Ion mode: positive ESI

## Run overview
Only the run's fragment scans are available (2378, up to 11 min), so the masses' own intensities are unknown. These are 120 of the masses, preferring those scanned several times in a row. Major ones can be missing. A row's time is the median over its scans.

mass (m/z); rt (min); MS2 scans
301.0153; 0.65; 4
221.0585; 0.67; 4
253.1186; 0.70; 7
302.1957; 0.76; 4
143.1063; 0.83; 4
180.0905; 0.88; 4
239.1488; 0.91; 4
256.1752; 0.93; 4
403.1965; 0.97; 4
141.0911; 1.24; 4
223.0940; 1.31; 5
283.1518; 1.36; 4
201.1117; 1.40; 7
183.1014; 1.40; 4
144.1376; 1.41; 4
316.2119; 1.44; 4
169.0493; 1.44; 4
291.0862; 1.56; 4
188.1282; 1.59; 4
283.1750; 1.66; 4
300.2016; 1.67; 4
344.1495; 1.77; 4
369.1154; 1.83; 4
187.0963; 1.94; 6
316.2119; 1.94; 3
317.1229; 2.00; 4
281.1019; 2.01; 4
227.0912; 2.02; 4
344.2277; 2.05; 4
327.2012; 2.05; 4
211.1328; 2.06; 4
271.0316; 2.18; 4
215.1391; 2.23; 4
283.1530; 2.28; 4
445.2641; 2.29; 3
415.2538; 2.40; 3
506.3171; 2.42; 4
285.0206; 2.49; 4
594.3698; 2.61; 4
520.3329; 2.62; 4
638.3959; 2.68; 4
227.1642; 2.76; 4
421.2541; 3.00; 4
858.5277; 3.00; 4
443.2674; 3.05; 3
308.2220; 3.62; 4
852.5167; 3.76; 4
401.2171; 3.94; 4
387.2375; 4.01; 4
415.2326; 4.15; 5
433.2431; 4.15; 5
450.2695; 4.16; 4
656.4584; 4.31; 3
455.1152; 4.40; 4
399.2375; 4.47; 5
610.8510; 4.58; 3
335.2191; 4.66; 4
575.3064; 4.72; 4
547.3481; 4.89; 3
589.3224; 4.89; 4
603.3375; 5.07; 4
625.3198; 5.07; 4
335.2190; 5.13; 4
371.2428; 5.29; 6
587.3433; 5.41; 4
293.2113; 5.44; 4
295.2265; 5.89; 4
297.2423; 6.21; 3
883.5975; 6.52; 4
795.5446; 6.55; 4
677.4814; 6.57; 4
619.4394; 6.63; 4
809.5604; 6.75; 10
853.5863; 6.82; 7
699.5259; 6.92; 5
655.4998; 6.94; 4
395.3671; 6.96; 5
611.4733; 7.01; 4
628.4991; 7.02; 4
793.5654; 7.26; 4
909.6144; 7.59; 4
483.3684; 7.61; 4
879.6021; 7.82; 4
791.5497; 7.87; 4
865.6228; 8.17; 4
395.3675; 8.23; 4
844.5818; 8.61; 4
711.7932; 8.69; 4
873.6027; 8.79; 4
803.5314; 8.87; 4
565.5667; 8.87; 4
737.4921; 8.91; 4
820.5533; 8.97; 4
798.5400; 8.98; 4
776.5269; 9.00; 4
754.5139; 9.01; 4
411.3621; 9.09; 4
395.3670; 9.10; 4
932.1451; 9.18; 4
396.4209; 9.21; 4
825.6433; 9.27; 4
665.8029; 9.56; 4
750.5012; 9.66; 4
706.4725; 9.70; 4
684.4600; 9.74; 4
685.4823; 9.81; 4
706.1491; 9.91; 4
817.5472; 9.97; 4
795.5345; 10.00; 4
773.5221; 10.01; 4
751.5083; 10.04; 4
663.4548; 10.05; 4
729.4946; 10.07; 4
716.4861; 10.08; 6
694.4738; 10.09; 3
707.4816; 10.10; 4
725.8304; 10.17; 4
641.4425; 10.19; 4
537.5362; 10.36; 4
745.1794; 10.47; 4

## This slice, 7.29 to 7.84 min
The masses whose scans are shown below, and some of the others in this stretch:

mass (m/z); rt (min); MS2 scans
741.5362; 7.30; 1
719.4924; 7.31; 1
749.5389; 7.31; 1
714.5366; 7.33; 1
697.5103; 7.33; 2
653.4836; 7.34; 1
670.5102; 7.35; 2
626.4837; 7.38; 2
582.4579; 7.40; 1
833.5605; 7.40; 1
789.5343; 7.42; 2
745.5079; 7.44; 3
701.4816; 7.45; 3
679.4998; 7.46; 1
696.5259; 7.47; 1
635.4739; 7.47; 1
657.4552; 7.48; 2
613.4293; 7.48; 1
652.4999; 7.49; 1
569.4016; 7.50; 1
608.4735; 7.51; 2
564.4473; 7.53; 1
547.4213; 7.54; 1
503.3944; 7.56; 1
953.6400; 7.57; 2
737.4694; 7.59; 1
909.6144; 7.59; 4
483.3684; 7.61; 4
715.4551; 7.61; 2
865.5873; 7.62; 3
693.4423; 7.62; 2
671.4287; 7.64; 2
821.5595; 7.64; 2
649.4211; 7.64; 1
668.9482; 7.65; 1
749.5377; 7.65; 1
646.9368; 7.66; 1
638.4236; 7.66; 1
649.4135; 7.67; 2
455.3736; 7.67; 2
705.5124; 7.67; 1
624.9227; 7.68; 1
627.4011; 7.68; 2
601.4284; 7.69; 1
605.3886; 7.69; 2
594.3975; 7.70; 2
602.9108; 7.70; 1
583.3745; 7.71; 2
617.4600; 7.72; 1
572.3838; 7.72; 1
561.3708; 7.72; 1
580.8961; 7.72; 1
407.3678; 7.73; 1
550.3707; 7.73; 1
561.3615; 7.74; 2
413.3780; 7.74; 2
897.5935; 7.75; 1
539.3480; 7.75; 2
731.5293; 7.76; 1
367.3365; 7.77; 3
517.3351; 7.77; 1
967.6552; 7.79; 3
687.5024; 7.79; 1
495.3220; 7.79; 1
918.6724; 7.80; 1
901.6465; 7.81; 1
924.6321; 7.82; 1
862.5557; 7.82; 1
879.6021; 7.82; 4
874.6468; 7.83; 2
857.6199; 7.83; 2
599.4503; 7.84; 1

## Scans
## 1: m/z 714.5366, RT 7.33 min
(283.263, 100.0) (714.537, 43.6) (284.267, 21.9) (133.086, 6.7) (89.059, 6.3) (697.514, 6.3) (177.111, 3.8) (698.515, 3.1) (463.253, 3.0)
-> Likely CCCCCCCCCCCCCCCC(=O)OCCOCCOCCOCCOCCOCCOCCOCCOCCOCCO or a close isomer (C36H72O12, [M+NH4]+). Likely class: Fatty Acyls.
Peak assignments:
  714.537 = C36H76NO12+ (precursor)
  283.263 = C18H35O2+
  89.059 = C4H9O2+

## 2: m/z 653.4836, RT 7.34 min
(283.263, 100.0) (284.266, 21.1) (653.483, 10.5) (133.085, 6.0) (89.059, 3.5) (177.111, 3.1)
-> [M+H]+ of C34H68O11; a weak lead is CCCCCCCCCCCCCCCC(=O)OCCOCCOCCOCCOCCOCCOCCOCCOCCO or something close to it.
Peak assignments:
  653.483 = C34H69O11+ (precursor)
  283.263 = C18H35O2+

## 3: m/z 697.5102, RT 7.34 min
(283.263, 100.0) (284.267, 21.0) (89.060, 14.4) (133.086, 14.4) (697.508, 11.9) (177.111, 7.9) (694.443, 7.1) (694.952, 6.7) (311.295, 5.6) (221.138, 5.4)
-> Appears at about the same time as scan 1, and the two masses fit one molecule, C36H72O12, as [M+NH4]+ there and [M+H]+ here. [M+H]+ of C36H72O12; a weak lead is CCCCCCCCCCCCCCCC(=O)OCCOCCOCCOCCOCCOCCOCCOCCOCCOCCO or something close to it. Likely class: Fatty Acyls.
Peak assignments:
  697.508 = C36H73O12+ (precursor)
  311.295 = C20H39O2+
  283.263 = C18H35O2+
  221.138 = C10H21O5+
  89.060 = C4H9O2+

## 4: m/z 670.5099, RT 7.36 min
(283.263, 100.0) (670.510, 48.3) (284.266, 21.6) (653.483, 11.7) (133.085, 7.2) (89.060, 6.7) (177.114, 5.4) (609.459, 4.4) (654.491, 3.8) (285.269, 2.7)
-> Comes out with scan 2, and the two masses fit one molecule, C34H68O11, as [M+H]+ there and [M+NH4]+ here. Likely CCCCCCCCCCCCCCCC(=O)OCCOCCOCCOCCOCCOCCOCCOCCOCCO or a close isomer (C34H68O11, [M+NH4]+). Likely class: Fatty Acyls.
Peak assignments:
  670.510 = C34H72NO11+ (precursor)
  653.483 = C34H69O11+
  283.263 = C18H35O2+
  89.060 = C4H9O2+

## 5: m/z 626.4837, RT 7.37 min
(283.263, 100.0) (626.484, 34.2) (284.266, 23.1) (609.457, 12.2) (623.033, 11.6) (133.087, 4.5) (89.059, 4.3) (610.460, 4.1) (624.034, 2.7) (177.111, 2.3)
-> Likely CCCCCCCCCCCCCCCC(=O)OCCOCCOCCOCCOCCOCCOCCOCCO or a close isomer (C32H64O10, [M+NH4]+). Likely class: Fatty Acyls.
Peak assignments:
  626.484 = C32H68NO10+ (precursor)
  609.457 = C32H65O10+
  283.263 = C18H35O2+
  89.059 = C4H9O2+

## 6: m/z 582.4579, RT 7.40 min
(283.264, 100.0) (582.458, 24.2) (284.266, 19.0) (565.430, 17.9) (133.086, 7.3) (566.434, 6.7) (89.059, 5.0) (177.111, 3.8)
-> Likely CCCCCCCCCCCCCCCC(=O)OCCOCCOCCOCCOCCOCCOCCO or a close isomer (C30H60O9, [M+NH4]+). Likely class: Fatty Acyls.
Peak assignments:
  582.458 = C30H64NO9+ (precursor)
  565.430 = C30H61O9+
  283.264 = C18H35O2+
  89.059 = C4H9O2+

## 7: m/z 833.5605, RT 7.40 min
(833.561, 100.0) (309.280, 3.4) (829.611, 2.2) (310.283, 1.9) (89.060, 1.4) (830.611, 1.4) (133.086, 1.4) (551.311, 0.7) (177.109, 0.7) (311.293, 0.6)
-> By mass alone: 89.060 C4H9O2+.

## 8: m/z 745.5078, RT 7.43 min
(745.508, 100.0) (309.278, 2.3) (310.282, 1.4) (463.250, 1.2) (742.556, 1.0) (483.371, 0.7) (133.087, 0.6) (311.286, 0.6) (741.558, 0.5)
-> Ion formula C38H74NaO12+; adduct and structure open. A better scan would help confirm this.

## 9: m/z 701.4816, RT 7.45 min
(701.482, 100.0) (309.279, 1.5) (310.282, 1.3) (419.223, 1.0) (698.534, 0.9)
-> Likely CCCCCCCCC=CCCCCCCCC(=O)OCCOCCOCCOCCOCCOCCOCCOCCOCCO or a close isomer (C36H70O11, [M+Na]+).
Peak assignments:
  701.482 = C36H70NaO11+ (precursor)
  419.223 = C18H36NaO9+
  309.279 = C20H37O2+

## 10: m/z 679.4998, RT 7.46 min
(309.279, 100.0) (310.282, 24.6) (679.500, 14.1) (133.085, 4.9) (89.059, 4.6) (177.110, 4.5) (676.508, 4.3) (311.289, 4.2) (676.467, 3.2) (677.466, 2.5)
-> Comes out with scan 9, and the two masses fit one molecule, C36H70O11, as [M+Na]+ there and [M+H]+ here. That would make the ion C36H71O11+.
Peak assignments:
  679.500 = C36H71O11+ (precursor)
  309.279 = C20H37O2+
  89.059 = C4H9O2+

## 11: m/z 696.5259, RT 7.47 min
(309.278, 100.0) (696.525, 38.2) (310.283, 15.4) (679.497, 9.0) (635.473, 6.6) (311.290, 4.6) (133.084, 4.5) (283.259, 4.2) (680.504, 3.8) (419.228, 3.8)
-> Appears at about the same time as scan 9, and the two masses fit one molecule, C36H70O11, as [M+Na]+ there and [M+NH4]+ here. So this ion is probably C36H74NO11+.
Peak assignments:
  696.525 = C36H74NO11+ (precursor)
  679.497 = C36H71O11+
  635.473 = C34H67O10+
  309.278 = C20H37O2+

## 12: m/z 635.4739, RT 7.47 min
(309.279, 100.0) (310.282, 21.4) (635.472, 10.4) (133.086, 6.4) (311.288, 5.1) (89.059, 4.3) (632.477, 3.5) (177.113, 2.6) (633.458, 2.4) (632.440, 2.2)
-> [M+H]+ of C34H66O10; a weak lead is CCCCCCCCC=CCCCCCCCC(=O)OCCOCCOCCOCCOCCOCCOCCOCCO or something close to it.
Peak assignments:
  635.472 = C34H67O10+ (precursor)
  309.279 = C20H37O2+

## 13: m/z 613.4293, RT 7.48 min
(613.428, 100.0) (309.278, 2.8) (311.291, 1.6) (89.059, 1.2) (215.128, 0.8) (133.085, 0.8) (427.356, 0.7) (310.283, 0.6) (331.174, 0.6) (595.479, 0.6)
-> Ion C32H62NaO9+, likely [M+Na]+ of C32H62O9; structure open.
Candidates for C32H62O9 [M+Na]+, with the chance of each:
  0.15 CCCCCCCCC=CCCCCCCCC(=O)OCCOCCOCCOCCOCCOCCOCCO (in silico)
  0.12 CCCCCCCCC=CCCCCCCCCOCCOCC(OCCO)C1OCC(OCCO)C1OCCO
  0.73 other
Peak assignments:
  613.428 = C32H62NaO9+ (precursor)
  427.356 = C29H47O2+
  331.174 = C16H27O7+
  309.278 = C20H37O2+
  215.128 = C11H19O4+

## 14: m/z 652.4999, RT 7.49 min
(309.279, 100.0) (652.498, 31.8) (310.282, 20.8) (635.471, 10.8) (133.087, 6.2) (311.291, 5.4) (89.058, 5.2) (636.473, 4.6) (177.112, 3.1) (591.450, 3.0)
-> Elutes with scan 12, and together they fit one molecule, C34H66O10, as [M+H]+ there and [M+NH4]+ here. [M+NH4]+ of C34H66O10; a weak lead is CCCCCCCCC=CCCCCCCCC(=O)OCCOCCOCCOCCOCCOCCOCCOCCO or something close to it. Likely class: Fatty Acyls.
Peak assignments:
  652.498 = C34H70NO10+ (precursor)
  635.471 = C34H67O10+
  309.279 = C20H37O2+

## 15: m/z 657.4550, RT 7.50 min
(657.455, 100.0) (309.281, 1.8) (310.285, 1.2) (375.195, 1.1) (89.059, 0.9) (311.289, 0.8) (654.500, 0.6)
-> Comes out with scan 12, and together they fit one molecule, C34H66O10, as [M+H]+ there and [M+Na]+ here. That would make the ion C34H66NaO10+.

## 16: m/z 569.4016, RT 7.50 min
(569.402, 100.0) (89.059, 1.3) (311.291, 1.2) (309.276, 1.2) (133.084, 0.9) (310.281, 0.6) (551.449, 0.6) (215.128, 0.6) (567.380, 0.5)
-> Ion formula probably C30H58NaO8+. A better scan would help confirm this.

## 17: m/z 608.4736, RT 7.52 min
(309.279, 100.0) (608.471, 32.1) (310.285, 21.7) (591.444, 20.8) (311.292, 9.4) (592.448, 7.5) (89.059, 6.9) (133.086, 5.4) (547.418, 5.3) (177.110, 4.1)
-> Appears at about the same time as scan 13, and the two masses fit one molecule, C32H62O9, as [M+Na]+ there and [M+NH4]+ here. The ion is then C32H66NO9+.
Candidates for C32H62O9 [M+NH4]+, with the chance of each:
  0.17 CCCCCCCCC=CCCCCCCCC(=O)OCCOCCOCCOCCOCCOCCOCCO (in silico)
  0.83 other
Peak assignments:
  608.471 = C32H66NO9+ (precursor)
  591.444 = C32H63O9+
  547.418 = C30H59O8+
  309.279 = C20H37O2+

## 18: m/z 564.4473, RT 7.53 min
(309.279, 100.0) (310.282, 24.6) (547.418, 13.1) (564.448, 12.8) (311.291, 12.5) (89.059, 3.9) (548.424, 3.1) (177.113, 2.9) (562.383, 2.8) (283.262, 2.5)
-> Ion formula probably C30H62NO8+. This ion alone may not settle the call.
Peak assignments:
  564.448 = C30H62NO8+ (precursor)
  547.418 = C30H59O8+
  309.279 = C20H37O2+

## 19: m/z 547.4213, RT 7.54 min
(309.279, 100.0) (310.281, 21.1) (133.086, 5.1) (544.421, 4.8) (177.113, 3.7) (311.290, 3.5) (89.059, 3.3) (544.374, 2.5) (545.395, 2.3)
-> [M+H]+ of C30H58O8; a weak lead is CCCCCCCCC=CCCCCCCCC(=O)OCCOCCOCCOCCOCCOCCO or something close to it. Likely class: Fatty Acyls.
Peak assignments:
  309.279 = C20H37O2+

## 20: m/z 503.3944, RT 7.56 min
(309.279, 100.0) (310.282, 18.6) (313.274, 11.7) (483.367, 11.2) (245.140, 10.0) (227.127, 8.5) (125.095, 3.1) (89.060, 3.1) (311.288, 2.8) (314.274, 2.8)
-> Ion C28H55O7+, likely [M+H]+ of C28H54O7; structure open. Likely class: Fatty Acyls.
Peak assignments:
  313.274 = C19H37O3+
  309.279 = C20H37O2+
  227.127 = C12H19O4+

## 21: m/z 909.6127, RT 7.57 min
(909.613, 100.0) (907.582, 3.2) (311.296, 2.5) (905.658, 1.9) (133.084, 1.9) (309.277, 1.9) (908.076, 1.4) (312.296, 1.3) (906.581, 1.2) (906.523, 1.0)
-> Unassigned.

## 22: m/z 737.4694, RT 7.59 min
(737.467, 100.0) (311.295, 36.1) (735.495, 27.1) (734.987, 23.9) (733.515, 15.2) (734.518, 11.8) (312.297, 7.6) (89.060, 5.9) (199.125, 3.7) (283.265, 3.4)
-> By mass alone: 89.060 C4H9O2+.

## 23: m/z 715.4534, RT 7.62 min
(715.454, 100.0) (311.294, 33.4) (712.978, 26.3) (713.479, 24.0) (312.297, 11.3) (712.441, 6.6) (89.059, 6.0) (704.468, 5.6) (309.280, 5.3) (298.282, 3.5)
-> By mass alone: 89.059 C4H9O2+.

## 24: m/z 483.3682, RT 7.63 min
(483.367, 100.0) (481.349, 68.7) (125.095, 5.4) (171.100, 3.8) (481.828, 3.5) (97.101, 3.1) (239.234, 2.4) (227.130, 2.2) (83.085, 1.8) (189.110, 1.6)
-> Ion formula probably C28H51O6+. A better scan would help confirm this.

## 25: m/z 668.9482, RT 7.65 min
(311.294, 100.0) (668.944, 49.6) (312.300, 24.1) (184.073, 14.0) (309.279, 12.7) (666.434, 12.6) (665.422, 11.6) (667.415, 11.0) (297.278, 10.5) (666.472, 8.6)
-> Unknown.

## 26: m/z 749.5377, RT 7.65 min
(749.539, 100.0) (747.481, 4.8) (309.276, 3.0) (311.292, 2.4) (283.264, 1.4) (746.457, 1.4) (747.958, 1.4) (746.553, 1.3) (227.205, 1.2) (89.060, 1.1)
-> Ion formula probably C38H78NaO12+. This ion alone may not settle the call.

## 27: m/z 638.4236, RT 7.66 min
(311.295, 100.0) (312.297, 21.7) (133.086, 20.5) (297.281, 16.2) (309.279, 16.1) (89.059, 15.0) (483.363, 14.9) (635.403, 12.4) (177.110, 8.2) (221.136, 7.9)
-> No confident match or formula.

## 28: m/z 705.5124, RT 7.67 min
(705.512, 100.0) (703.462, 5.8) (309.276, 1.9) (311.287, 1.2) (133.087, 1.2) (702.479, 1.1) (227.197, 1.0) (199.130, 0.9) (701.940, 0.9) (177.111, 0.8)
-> Ion formula probably C36H74NaO11+. This ion alone may not settle the call.

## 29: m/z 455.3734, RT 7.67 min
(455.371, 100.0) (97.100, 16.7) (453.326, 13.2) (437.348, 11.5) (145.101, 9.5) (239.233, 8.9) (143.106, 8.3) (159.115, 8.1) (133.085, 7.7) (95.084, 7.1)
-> Ion formula probably C27H51O5+. This ion alone may not settle the call.

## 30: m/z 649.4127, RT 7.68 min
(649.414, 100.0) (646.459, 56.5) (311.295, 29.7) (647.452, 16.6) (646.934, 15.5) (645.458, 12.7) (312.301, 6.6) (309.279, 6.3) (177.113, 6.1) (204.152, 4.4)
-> Unknown.

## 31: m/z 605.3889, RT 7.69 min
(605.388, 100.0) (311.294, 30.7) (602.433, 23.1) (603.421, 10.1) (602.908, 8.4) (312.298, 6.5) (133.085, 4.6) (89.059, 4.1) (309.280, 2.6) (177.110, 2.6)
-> By mass alone: 89.059 C4H9O2+.

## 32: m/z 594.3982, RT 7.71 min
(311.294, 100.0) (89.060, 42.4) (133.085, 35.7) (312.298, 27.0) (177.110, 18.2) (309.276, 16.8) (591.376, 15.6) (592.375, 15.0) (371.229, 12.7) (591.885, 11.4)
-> By mass alone: 89.060 C4H9O2+.

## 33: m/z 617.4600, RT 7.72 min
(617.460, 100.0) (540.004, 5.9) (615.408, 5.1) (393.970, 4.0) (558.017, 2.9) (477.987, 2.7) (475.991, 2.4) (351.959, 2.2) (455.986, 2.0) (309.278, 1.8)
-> Ion formula probably C32H66NaO9+. This ion alone may not settle the call.

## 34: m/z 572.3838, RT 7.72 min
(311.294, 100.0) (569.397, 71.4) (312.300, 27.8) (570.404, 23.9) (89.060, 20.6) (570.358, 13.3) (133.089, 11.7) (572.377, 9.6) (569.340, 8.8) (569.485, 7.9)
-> Unassigned.

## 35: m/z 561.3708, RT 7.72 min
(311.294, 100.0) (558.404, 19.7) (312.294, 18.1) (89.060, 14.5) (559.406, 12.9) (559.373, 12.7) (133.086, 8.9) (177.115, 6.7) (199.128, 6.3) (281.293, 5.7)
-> By mass alone: 89.060 C4H9O2+.

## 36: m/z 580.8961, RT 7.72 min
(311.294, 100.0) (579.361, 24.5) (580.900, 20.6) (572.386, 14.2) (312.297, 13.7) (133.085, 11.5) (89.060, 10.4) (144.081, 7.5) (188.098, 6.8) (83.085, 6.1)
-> By mass alone: 144.081 C10H10N+, 89.060 C4H9O2+, 83.085 C6H11+.

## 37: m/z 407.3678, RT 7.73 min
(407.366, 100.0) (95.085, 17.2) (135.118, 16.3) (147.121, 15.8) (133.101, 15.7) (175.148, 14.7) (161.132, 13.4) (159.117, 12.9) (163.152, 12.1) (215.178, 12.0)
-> Ion formula probably C30H47+. A better scan would help confirm this.

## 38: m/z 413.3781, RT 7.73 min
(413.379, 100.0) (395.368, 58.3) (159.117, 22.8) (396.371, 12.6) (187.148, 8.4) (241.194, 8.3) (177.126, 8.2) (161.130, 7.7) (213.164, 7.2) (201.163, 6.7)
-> Ion formula C29H49O+; adduct and structure open. Likely class: Steroids and steroid derivatives.
Candidates, with the chance of each:
  0.18 Ikshusterol, CCC(CCC(C)C1CCC2C3C(O)C=C4CC(O)CCC4(C)C3CCC12C)C(C)C as [M+H-H2O]+
  0.08 CC(C)CCCC(C)C1CCC2C3=CC=C4CCC(O)CCC4(C)C(CCC21C)C3 as [M+H]+
  0.04 CCC12CCC(O)CC1=CC=C1C2CCC2(CC)C1CCC2C(C)CCCC(C)C as [M+H]+
  0.70 other
Peak assignments:
  413.379 = C29H49O+ (precursor)
  395.368 = C29H47+
  213.164 = C16H21+
  201.163 = C15H21+
  187.148 = C14H19+
  177.126 = C12H17O+
  159.117 = C12H15+

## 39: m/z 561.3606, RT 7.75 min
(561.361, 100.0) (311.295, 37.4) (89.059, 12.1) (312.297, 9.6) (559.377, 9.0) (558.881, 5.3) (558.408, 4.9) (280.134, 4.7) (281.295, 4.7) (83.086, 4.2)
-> By mass alone: 89.059 C4H9O2+, 83.086 C6H11+.

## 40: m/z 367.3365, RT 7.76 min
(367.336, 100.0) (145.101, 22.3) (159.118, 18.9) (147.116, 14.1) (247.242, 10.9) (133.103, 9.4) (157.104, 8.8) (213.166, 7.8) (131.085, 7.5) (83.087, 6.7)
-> Ion formula C27H43+; adduct and structure open.

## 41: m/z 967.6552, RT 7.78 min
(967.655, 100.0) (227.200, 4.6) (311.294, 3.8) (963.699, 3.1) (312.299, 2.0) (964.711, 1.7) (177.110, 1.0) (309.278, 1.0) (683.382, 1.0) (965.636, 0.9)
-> Ion formula probably C48H96NaO17+. This ion alone may not settle the call.

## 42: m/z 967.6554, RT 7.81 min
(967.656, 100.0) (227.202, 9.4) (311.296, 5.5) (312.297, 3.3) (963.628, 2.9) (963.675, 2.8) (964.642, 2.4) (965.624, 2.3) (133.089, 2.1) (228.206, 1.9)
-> Ion formula probably C48H96NaO17+. This ion alone may not settle the call.

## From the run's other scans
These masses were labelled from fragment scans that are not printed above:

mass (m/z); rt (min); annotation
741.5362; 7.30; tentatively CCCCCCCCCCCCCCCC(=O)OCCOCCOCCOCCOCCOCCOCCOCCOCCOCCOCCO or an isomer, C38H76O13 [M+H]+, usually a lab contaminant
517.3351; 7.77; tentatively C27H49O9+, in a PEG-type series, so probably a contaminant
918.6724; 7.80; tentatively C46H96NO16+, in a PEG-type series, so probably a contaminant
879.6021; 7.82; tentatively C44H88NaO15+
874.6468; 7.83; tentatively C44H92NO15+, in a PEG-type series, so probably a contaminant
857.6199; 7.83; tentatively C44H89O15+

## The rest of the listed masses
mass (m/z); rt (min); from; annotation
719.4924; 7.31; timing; probably [M+Na]+ of the molecule that gives 714.5366 (C36H72O12), usually a lab contaminant
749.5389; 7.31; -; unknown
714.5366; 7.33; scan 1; likely CCCCCCCCCCCCCCCC(=O)OCCOCCOCCOCCOCCOCCOCCOCCOCCOCCO or an isomer, C36H72O12 [M+NH4]+, usually a lab contaminant
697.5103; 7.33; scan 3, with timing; probably [M+H]+ of the molecule that gives 714.5366 (C36H72O12), usually a lab contaminant
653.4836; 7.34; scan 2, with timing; probably [M+H]+ of the molecule that gives 670.5102 (C34H68O11), usually a lab contaminant
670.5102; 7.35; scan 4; likely CCCCCCCCCCCCCCCC(=O)OCCOCCOCCOCCOCCOCCOCCOCCOCCO or an isomer, C34H68O11 [M+NH4]+, usually a lab contaminant
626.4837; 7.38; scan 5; likely CCCCCCCCCCCCCCCC(=O)OCCOCCOCCOCCOCCOCCOCCOCCO or an isomer, C32H64O10 [M+NH4]+, usually a lab contaminant
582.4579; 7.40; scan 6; likely CCCCCCCCCCCCCCCC(=O)OCCOCCOCCOCCOCCOCCOCCO or an isomer, C30H60O9 [M+NH4]+, usually a lab contaminant
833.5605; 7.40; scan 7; unknown
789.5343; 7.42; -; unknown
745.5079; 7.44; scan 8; probably C38H74NaO12+
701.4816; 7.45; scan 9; likely CCCCCCCCC=CCCCCCCCC(=O)OCCOCCOCCOCCOCCOCCOCCOCCOCCO or an isomer, C36H70O11 [M+Na]+, usually a lab contaminant
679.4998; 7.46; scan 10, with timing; probably [M+H]+ of the molecule that gives 701.4816 (C36H70O11), usually a lab contaminant
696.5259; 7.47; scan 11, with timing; probably [M+NH4]+ of the molecule that gives 701.4816 (C36H70O11), usually a lab contaminant
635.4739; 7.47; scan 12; tentatively CCCCCCCCC=CCCCCCCCC(=O)OCCOCCOCCOCCOCCOCCOCCOCCO or an isomer, C34H66O10 [M+H]+, usually a lab contaminant
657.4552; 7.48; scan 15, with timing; probably [M+Na]+ of the molecule that gives 635.4739 (C34H66O10), usually a lab contaminant
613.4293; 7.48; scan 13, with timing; probably [M+Na]+ of the molecule that gives 608.4735 (C32H62O9)
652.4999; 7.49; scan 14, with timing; probably [M+NH4]+ of the molecule that gives 635.4739 (C34H66O10), usually a lab contaminant
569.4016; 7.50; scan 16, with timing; probably [M+Na]+ of the molecule that gives 547.4213 (tentatively CCCCCCCCC=CCCCCCCCC(=O)OCCOCCOCCOCCOCCOCCO or an isomer), usually a lab contaminant
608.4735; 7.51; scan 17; probably C32H62O9 [M+NH4]+
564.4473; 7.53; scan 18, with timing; probably [M+NH4]+ of the molecule that gives 547.4213 (tentatively CCCCCCCCC=CCCCCCCCC(=O)OCCOCCOCCOCCOCCOCCO or an isomer), usually a lab contaminant
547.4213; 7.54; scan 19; tentatively CCCCCCCCC=CCCCCCCCC(=O)OCCOCCOCCOCCOCCOCCO or an isomer, C30H58O8 [M+H]+, usually a lab contaminant
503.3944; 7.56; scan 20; probably C28H54O7 [M+H]+
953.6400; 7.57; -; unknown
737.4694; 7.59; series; likely a PEG-type polymer or detergent, one of a series with steps of C2H4O
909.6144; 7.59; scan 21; unknown
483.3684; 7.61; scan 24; tentatively C28H51O6+
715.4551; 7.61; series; likely a PEG-type polymer or detergent, one of a series with steps of C2H4O
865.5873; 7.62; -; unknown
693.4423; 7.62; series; likely a PEG-type polymer or detergent, one of a series with steps of C2H4O
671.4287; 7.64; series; likely a PEG-type polymer or detergent, one of a series with steps of C2H4O
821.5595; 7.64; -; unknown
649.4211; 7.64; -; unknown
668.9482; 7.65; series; likely a PEG-type polymer or detergent, one of a series with steps of C2H4O
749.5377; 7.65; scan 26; tentatively C38H78NaO12+
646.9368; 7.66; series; likely a PEG-type polymer or detergent, one of a series with steps of C2H4O
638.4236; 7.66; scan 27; unknown
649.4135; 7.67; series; likely a PEG-type polymer or detergent, one of a series with steps of C2H4O
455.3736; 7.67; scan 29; tentatively C27H51O5+
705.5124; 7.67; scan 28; tentatively C36H74NaO11+
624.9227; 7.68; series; likely a PEG-type polymer or detergent, one of a series with steps of C2H4O
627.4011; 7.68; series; likely a PEG-type polymer or detergent, one of a series with steps of C2H4O
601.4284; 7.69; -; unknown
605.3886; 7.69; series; likely a PEG-type polymer or detergent, one of a series with steps of C2H4O
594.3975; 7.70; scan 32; unknown
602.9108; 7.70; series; likely a PEG-type polymer or detergent, one of a series with steps of C2H4O
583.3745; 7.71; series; likely a PEG-type polymer or detergent, one of a series with steps of C2H4O
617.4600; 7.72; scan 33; tentatively C32H66NaO9+
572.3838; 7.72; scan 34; unknown
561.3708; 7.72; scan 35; unknown
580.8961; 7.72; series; likely a PEG-type polymer or detergent, one of a series with steps of C2H4O
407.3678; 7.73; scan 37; tentatively C30H47+
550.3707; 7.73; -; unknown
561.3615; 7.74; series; likely a PEG-type polymer or detergent, one of a series with steps of C2H4O
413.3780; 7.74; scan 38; C29H49O+
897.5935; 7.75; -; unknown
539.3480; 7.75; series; likely a PEG-type polymer or detergent, one of a series with steps of C2H4O
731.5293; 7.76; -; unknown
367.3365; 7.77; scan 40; probably C27H43+
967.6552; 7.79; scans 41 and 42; tentatively C48H96NaO17+
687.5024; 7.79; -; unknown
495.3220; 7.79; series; likely a PEG-type polymer or detergent, one of a series with steps of C2H4O
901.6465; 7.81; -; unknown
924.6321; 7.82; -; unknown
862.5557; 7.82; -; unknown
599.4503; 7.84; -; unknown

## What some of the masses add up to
- At 7.33 min, 3 masses probably come from one molecule, likely CCCCCCCCCCCCCCCC(=O)OCCOCCOCCOCCOCCOCCOCCOCCOCCOCCO or an isomer (C36H72O12), usually a lab contaminant: 714.5366 [M+NH4]+, 697.5103 [M+H]+ and 719.4924 [M+Na]+.
- At 7.35 min, 2 masses probably come from one molecule, likely CCCCCCCCCCCCCCCC(=O)OCCOCCOCCOCCOCCOCCOCCOCCOCCO or an isomer (C34H68O11), usually a lab contaminant: 670.5102 [M+NH4]+ and 653.4836 [M+H]+.
- At 7.45 min, 3 masses probably come from one molecule, likely CCCCCCCCC=CCCCCCCCC(=O)OCCOCCOCCOCCOCCOCCOCCOCCOCCO or an isomer (C36H70O11), usually a lab contaminant: 701.4816 [M+Na]+, 679.4998 [M+H]+ and 696.5259 [M+NH4]+.
- At 7.47 min, 3 masses probably come from one molecule, tentatively CCCCCCCCC=CCCCCCCCC(=O)OCCOCCOCCOCCOCCOCCOCCOCCO or an isomer (C34H66O10), usually a lab contaminant: 635.4739 [M+H]+, 657.4552 [M+Na]+ and 652.4999 [M+NH4]+.
- At 7.51 min, 2 masses probably come from one molecule, C32H62O9: 608.4735 [M+NH4]+ and 613.4293 [M+Na]+.
- At 7.54 min, 3 masses probably come from one molecule, tentatively CCCCCCCCC=CCCCCCCCC(=O)OCCOCCOCCOCCOCCOCCO or an isomer (C30H58O8), usually a lab contaminant: 547.4213 [M+H]+, 569.4016 [M+Na]+ and 564.4473 [M+NH4]+.